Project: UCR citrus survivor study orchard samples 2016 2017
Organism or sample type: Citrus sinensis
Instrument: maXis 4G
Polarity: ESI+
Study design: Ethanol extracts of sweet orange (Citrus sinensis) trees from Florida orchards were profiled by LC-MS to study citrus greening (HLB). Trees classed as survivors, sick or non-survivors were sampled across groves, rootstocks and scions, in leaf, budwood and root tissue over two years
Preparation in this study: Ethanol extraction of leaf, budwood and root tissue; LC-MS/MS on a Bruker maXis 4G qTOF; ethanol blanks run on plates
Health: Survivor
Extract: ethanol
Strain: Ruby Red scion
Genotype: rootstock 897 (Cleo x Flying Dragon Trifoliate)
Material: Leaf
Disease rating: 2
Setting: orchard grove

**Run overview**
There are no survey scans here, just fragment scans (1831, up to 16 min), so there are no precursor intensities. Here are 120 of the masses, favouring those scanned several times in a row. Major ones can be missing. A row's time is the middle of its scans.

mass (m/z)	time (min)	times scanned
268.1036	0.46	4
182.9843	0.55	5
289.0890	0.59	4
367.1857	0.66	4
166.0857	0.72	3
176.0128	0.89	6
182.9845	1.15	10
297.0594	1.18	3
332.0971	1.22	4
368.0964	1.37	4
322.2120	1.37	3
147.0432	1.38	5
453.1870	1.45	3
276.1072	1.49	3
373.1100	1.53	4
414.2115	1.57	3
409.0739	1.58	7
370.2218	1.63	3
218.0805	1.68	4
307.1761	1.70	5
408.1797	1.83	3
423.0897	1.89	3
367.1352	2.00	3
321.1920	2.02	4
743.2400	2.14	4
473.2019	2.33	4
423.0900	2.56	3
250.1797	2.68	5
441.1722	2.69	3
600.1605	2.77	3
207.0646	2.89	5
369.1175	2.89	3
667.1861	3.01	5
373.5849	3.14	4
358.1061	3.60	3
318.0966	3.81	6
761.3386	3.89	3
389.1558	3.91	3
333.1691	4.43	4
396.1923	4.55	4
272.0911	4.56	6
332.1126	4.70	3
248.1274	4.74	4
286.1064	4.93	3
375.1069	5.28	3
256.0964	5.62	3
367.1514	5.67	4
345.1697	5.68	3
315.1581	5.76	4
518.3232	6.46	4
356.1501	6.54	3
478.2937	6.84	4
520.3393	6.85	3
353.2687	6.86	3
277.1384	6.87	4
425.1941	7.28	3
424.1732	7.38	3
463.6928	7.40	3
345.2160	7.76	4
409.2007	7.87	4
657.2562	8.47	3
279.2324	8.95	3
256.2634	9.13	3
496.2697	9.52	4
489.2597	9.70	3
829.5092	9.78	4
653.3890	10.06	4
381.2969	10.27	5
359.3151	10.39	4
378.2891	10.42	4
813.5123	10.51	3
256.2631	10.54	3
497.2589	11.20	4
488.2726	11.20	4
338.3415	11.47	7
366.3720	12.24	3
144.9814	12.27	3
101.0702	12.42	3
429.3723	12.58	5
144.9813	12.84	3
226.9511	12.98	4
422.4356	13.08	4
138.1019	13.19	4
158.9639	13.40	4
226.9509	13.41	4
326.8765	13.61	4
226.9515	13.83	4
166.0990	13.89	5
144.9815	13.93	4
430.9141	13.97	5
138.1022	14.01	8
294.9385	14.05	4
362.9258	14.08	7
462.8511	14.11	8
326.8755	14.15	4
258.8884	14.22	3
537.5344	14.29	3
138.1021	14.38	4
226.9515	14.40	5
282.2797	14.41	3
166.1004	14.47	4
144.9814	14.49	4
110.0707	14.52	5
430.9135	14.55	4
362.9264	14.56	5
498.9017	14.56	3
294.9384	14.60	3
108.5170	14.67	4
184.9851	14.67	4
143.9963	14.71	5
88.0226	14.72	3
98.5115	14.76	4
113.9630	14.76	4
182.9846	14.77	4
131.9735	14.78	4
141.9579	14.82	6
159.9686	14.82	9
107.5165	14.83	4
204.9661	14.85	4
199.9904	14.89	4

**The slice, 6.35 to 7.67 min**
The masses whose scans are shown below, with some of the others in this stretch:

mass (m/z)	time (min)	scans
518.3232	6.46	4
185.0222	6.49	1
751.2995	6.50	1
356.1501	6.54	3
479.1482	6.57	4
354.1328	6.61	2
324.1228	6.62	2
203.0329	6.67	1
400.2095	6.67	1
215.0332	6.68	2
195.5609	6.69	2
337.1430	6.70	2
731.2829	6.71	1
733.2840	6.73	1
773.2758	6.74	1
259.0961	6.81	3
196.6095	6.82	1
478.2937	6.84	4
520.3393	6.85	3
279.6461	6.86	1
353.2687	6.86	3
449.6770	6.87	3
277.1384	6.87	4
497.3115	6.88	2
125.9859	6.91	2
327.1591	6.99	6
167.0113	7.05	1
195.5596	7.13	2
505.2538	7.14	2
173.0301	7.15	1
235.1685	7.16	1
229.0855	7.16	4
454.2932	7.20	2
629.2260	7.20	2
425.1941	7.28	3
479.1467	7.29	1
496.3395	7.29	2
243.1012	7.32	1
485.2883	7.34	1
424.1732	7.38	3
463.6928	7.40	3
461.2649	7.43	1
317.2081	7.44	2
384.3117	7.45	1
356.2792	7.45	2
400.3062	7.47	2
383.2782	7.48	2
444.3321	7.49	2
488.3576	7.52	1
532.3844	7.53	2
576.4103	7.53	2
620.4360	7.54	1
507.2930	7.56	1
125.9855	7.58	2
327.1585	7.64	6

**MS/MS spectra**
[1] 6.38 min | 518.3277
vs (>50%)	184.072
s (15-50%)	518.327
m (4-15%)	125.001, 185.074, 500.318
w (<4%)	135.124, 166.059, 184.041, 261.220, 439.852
Tentative composition C26H49NO7P+. Class: Glycerophospholipids.

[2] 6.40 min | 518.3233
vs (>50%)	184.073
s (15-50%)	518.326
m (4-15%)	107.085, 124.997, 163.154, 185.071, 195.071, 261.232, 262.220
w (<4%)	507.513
Ion C26H49NO7P+, likely [M+H]+ of C26H48NO7P; structure open. Class: Glycerophospholipids.

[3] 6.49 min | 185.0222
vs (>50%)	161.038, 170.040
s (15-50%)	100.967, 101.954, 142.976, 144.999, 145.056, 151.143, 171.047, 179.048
Losses from the precursor: C3H6 to 142.976.

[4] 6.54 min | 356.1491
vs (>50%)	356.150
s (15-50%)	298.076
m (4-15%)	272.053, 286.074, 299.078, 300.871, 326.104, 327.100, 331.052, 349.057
Tentative composition C20H22NO5+.

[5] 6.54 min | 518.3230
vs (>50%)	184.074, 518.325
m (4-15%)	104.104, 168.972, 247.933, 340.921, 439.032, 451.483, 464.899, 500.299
Tentatively the lipid LPC 18:3 (C26H48NO7P, [M+H]+).

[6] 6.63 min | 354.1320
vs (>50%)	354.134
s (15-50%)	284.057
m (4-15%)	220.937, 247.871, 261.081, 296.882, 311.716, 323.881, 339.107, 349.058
Composition C20H20NO5+; not identified further. A better scan would help confirm this.

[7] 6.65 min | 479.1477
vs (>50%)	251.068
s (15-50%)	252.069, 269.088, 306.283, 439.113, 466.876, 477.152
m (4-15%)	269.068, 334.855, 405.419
Tentative composition C28H24NaO6+. A better scan would help confirm this. Some main peaks are unassigned, so the spectrum may be mixed.

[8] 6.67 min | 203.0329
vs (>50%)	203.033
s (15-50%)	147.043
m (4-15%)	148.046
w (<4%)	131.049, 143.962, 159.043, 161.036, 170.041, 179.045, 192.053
Ion C11H7O4+, likely [M+H]+ of C11H6O4; structure open. Class: Coumarins and derivatives.
Ranked candidates for C11H6O4 [M+H]+: 38% Xanthotoxol, O=c1ccc2cc3ccoc3c(O)c2o1 | 10% Bergaptol, O=c1ccc2c(O)c3ccoc3cc2o1 | 8% Heratomol, O=c1ccc2cc(O)c3occc3c2o1 | 44% other

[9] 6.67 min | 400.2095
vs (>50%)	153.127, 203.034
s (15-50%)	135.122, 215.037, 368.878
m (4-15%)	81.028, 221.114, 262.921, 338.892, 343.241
Ion C23H30NO5+, likely [M+NH4]+ of C23H26O5; structure open. A better scan would help confirm this.

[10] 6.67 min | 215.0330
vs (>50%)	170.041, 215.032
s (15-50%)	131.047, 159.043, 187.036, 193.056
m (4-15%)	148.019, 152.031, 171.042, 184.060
Composition C12H7O4+; not identified further. A better scan would help confirm this.

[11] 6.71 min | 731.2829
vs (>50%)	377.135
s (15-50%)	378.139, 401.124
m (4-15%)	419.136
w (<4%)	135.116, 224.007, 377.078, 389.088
Tentative composition C42H44NaO10+. Class: Coumarins and derivatives.

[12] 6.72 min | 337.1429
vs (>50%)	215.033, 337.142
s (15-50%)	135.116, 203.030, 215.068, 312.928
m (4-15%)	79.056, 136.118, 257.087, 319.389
Fragments: 215.068 C13H11O3+, 215.033 C12H7O4+, 135.116 C10H15+. Tentative composition C21H21O4+.
Ranked candidates: 10% 6',7'-Dihydroxybergamottin, CC(=CCOc1c2ccoc2cc2oc(=O)ccc12)CCC(O)C(C)(C)O as [M+H-2H2O]+ | 9% CC(C)=CCCC(C)=CCc1c2occc2cc2c3c(c(=O)oc12)O3 as [M+H]+ | 4% C=CC(C)=CC(C=C(C)C)c1c2occc2c(O)c2ccc(=O)oc12 as [M+H]+ | 77% other

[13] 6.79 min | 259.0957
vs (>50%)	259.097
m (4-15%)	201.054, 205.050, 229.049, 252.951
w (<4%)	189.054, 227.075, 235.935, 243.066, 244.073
Tentatively Xanthoxyletin, COc1c2c(cc3oc(=O)ccc13)OC(C)(C)C=C2 or a related isomer (C15H14O4, [M+H]+).

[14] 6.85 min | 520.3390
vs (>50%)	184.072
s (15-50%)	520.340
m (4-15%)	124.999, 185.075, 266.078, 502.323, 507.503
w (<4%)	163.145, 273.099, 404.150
Ion C26H51NO7P+, likely [M+H]+ of C26H50NO7P; structure open. Class: Glycerophospholipids. A better scan would help confirm this.

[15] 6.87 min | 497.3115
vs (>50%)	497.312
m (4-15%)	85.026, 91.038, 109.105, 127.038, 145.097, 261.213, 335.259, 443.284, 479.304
Losses from the precursor: C6H10O5 to 335.259. Peaks explained: 479.304 C27H43O7+, 335.259 C21H35O3+, 127.038 C6H7O3+, 91.038 C3H7O3+. Tentative composition C27H45O8+.

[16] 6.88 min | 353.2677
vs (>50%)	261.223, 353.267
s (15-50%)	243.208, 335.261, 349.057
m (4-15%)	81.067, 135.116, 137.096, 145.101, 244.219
Peaks explained: 335.261 C21H35O3+, 261.223 C18H29O+. Ion C21H37O4+, likely [M+H]+ of C21H36O4; structure open.

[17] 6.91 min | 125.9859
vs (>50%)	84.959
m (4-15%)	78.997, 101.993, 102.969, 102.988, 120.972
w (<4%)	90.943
Tentative composition C3H6Cl2N+. A better scan would help confirm this.

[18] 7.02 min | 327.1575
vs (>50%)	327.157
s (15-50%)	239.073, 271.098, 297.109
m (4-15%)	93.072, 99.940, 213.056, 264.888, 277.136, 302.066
Peaks explained: 297.109 C18H17O4+, 271.098 C16H15O4+, 213.056 C13H9O3+. Tentative composition C20H23O4+.

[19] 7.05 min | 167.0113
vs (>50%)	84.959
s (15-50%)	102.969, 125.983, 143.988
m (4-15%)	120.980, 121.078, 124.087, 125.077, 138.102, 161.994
Likely calcium adduct ion: CaC5H7N2O2+.

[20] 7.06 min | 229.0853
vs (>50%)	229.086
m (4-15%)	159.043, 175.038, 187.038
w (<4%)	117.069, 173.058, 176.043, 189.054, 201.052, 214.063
Losses from the precursor: C3H6 to 187.038. Ion C14H13O3+, likely [M+H]+ of C14H12O3; structure open. Class: Coumarins and derivatives.
Ranked candidates for C14H12O3 [M+H]+: 9% Seselin, CC1(C)C=Cc2c(ccc3ccc(=O)oc23)O1 | 7% angenomalin, C=C(C)C1Cc2c(ccc3ccc(=O)oc23)O1 | 84% other

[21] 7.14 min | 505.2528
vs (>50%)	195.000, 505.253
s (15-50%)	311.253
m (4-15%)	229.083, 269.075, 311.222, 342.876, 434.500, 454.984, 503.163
Tentative composition C22H43NaO9P+. A better scan would help confirm this.

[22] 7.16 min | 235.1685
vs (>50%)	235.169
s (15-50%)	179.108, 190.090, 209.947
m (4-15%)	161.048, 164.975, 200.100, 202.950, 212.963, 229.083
Composition C15H23O2+; not identified further. A better scan would help confirm this.

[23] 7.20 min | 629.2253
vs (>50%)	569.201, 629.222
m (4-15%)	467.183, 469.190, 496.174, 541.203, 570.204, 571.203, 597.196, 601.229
Losses from the precursor: CO to 601.229, CH4O to 597.196, C2H4O2 to 569.201. Tentative composition C30H38NaO13+. A better scan would help confirm this.

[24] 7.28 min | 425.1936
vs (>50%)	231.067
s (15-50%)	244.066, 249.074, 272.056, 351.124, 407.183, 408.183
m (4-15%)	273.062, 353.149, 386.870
Losses from the precursor: H2O to 407.183. Tentative composition C25H29O6+. A better scan would help confirm this.

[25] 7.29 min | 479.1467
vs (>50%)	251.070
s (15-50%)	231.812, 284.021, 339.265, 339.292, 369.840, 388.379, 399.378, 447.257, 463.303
Tentative composition C28H24NaO6+. A better scan would help confirm this. Some main peaks are unassigned, so the spectrum may be mixed.

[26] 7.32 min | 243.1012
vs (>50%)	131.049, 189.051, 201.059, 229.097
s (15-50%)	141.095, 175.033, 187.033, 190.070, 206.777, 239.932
Composition C15H15O3+; not identified further. A better scan would help confirm this.

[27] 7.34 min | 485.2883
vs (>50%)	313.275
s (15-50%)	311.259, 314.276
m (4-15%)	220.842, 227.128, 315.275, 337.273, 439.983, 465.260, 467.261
Assigned product ions: 313.275 C19H37O3+, 311.259 C19H35O3+. Probably LPG 16:0, C22H45O9P, as [M+H]+.

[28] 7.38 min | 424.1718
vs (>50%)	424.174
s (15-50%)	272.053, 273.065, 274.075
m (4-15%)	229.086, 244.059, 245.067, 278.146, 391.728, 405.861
Not annotated.

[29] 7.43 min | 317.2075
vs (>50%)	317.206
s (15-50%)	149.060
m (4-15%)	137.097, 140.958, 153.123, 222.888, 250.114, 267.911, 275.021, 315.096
Tentative composition C18H30NaO3+. Another ion of the same compound would help confirm this.

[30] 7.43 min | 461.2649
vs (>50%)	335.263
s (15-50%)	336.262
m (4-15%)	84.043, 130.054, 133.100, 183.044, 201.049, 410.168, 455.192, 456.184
Composition C23H42O7P+; not identified further. A better scan would help confirm this. Some main peaks are unassigned, so the spectrum may be mixed.

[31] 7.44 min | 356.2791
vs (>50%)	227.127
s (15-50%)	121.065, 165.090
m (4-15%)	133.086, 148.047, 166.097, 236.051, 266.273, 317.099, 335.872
Composition C20H38NO4+; not identified further.

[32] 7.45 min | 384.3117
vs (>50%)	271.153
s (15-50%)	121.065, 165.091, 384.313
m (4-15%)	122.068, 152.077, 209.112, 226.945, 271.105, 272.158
Composition C22H42NO4+; not identified further. A better scan would help confirm this. Some main peaks are unassigned, so the spectrum may be mixed.

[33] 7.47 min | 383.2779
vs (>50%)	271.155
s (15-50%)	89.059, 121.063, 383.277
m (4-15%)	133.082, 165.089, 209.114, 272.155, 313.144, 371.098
Fragment formulas: 271.155 C14H23O5+, 121.063 C8H9O+. Ion C22H39O5+, likely [M+H]+ of C22H38O5; structure open.

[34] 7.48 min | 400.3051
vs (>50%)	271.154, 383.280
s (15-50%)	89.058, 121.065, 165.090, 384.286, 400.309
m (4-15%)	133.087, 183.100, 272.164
Elutes with scan 33, and together they fit one molecule, C22H38O5, as [M+H]+ there and [M+NH4]+ here. Losses from the precursor: NH3 to 383.280. Tentatively Triton X-45(n=4), CC(C)(C)CC(C)(C)c1ccc(OCCOCCOCCOCCO)cc1 (C22H38O5, [M+NH4]+). Class: Benzene and substituted derivatives.
Ranked candidates for C22H38O5 [M+NH4]+: 66% Triton X-45(n=4), CC(C)(C)CC(C)(C)c1ccc(OCCOCCOCCOCCO)cc1 | 3% CCCCCC(C)(C)c1ccc(OCCOCCOCCOCCO)cc1 | 31% other

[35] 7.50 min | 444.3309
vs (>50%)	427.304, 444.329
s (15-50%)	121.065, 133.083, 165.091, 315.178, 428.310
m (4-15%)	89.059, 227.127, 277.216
Losses from the precursor: NH3 to 427.304. Fragment formulas: 427.304 C24H43O6+, 315.178 C16H27O6+, 165.091 C10H13O2+, 121.065 C8H9O+. [M+NH4]+ of C24H42O6, probably CC(C)(C)CC(C)(C)c1ccc(OCCOCCOCCOCCOCCO)cc1. Class: Benzene and substituted derivatives.
Ranked candidates for C24H42O6 [M+NH4]+: 73% CC(C)(C)CC(C)(C)c1ccc(OCCOCCOCCOCCOCCO)cc1 | 5% CCCCCC(C)(C)c1ccc(OCCOCCOCCOCCOCCO)cc1 | 22% other

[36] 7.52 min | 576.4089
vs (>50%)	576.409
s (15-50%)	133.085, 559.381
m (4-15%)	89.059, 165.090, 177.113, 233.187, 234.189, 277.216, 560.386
Losses from the precursor: NH3 to 559.381. Peaks explained: 559.381 C30H55O9+, 277.216 C18H29O2+, 165.090 C10H13O2+, 133.085 C6H13O3+. [M+NH4]+ of C30H54O9, probably Anapoe-X-114, CC(C)(C)CC(C)(C)c1ccc(OCCOCCOCCOCCOCCOCCOCCOCCO)cc1. Class: Benzene and substituted derivatives.
Ranked candidates for C30H54O9 [M+NH4]+: 72% Anapoe-X-114, CC(C)(C)CC(C)(C)c1ccc(OCCOCCOCCOCCOCCOCCOCCOCCO)cc1 | 4% CCCCCCCCc1ccc(OCCOCCOCCOCCOCCOCCOCCOCCO)cc1 | 24% other

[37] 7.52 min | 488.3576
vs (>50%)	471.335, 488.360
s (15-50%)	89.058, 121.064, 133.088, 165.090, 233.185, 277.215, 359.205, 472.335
Tentative composition C26H50NO7+. This spectrum alone may not be enough to confirm it.

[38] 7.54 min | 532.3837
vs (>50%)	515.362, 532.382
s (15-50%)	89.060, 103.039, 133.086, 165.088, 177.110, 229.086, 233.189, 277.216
Tentative composition C28H54NO8+.

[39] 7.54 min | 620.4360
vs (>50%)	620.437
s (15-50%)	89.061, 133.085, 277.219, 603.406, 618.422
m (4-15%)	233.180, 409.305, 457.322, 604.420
Losses from the precursor: NH3 to 603.406. Tentative composition C32H62NO10+. This spectrum alone may not be enough to confirm it.

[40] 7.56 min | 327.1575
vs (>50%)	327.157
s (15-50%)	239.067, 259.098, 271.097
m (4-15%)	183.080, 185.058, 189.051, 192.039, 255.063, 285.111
Losses from the precursor: C3H6 to 285.111. Composition C20H23O4+; not identified further. A better scan would help confirm this.

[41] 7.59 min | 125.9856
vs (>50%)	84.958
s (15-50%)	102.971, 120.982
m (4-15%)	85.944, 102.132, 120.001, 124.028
Likely calcium adduct ion: CaC3H4NO2+.

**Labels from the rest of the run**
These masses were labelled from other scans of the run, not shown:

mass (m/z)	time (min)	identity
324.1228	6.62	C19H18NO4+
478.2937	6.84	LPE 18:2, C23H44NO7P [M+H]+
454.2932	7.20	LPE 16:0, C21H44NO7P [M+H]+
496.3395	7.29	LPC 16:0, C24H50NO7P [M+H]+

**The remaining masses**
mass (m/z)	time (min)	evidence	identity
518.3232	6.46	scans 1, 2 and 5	tentatively LPC 18:3, C26H48NO7P [M+H]+
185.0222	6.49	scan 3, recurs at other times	unknown (perhaps background, or a peak's tail)
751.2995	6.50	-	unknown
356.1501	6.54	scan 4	tentatively C20H22NO5+
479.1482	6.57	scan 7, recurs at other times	tentatively C28H24NaO6+ (the spectrum may be mixed) (perhaps background, or a peak's tail)
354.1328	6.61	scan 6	probably C20H20NO5+
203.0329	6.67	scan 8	probably C11H6O4 [M+H]+
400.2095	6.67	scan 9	probably C23H26O5 [M+NH4]+
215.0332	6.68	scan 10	probably C12H7O4+
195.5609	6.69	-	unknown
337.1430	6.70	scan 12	tentatively C21H21O4+
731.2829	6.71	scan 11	tentatively C42H44NaO10+
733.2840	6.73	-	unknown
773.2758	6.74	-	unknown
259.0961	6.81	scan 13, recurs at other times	tentatively Xanthoxyletin or an isomer, C15H14O4 [M+H]+ (perhaps background, or a peak's tail)
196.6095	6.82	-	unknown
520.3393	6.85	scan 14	probably C26H50NO7P [M+H]+
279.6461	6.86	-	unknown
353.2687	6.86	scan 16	probably C21H36O4 [M+H]+
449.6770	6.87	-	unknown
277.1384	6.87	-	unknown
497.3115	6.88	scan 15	tentatively C27H45O8+
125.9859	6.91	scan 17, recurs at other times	tentatively C3H6Cl2N+ (perhaps background, or a peak's tail)
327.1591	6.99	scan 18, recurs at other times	tentatively C20H23O4+ (perhaps background, or a peak's tail)
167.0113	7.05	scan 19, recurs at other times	probably a calcium adduct ion (perhaps background, or a peak's tail)
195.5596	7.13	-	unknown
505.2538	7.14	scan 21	tentatively C22H43NaO9P+
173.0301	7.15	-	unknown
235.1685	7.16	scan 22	probably C15H23O2+
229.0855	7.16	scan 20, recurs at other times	probably C14H12O3 [M+H]+ (perhaps background, or a peak's tail)
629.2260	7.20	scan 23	tentatively C30H38NaO13+
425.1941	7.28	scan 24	tentatively C25H29O6+
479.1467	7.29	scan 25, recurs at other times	tentatively C28H24NaO6+ (the spectrum may be mixed) (perhaps background, or a peak's tail)
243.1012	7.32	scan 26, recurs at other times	probably C15H15O3+ (perhaps background, or a peak's tail)
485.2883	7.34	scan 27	likely LPG 16:0, C22H45O9P [M+H]+
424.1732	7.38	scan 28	unknown
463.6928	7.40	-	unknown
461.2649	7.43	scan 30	probably C23H42O7P+ (the spectrum may be mixed)
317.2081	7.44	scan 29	tentatively C18H30NaO3+
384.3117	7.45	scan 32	probably C22H42NO4+ (the spectrum may be mixed)
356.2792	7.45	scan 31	C20H38NO4+, in a PEG-type series, so probably a contaminant
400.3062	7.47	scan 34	tentatively Triton X-45(n=4), C22H38O5 [M+NH4]+, usually a lab contaminant
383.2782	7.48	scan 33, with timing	probably [M+H]+ of the molecule that gives 400.3062 (tentatively Triton X-45(n=4)), usually a lab contaminant
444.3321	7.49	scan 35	likely CC(C)(C)CC(C)(C)c1ccc(OCCOCCOCCOCCOCCO)cc1, C24H42O6 [M+NH4]+, usually a lab contaminant
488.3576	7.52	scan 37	tentatively C26H50NO7+, in a PEG-type series, so probably a contaminant
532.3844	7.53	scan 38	tentatively C28H54NO8+, in a PEG-type series, so probably a contaminant
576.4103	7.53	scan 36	likely Anapoe-X-114, C30H54O9 [M+NH4]+, usually a lab contaminant
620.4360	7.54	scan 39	tentatively C32H62NO10+, in a PEG-type series, so probably a contaminant
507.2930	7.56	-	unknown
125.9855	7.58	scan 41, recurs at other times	probably a calcium adduct ion (perhaps background, or a peak's tail)
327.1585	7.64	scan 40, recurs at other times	probably C20H23O4+ (perhaps background, or a peak's tail)

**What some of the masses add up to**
- At 7.47 min, 2 masses probably come from one molecule, tentatively Triton X-45(n=4) (C22H38O5), usually a lab contaminant: 400.3062 [M+NH4]+ and 383.2782 [M+H]+.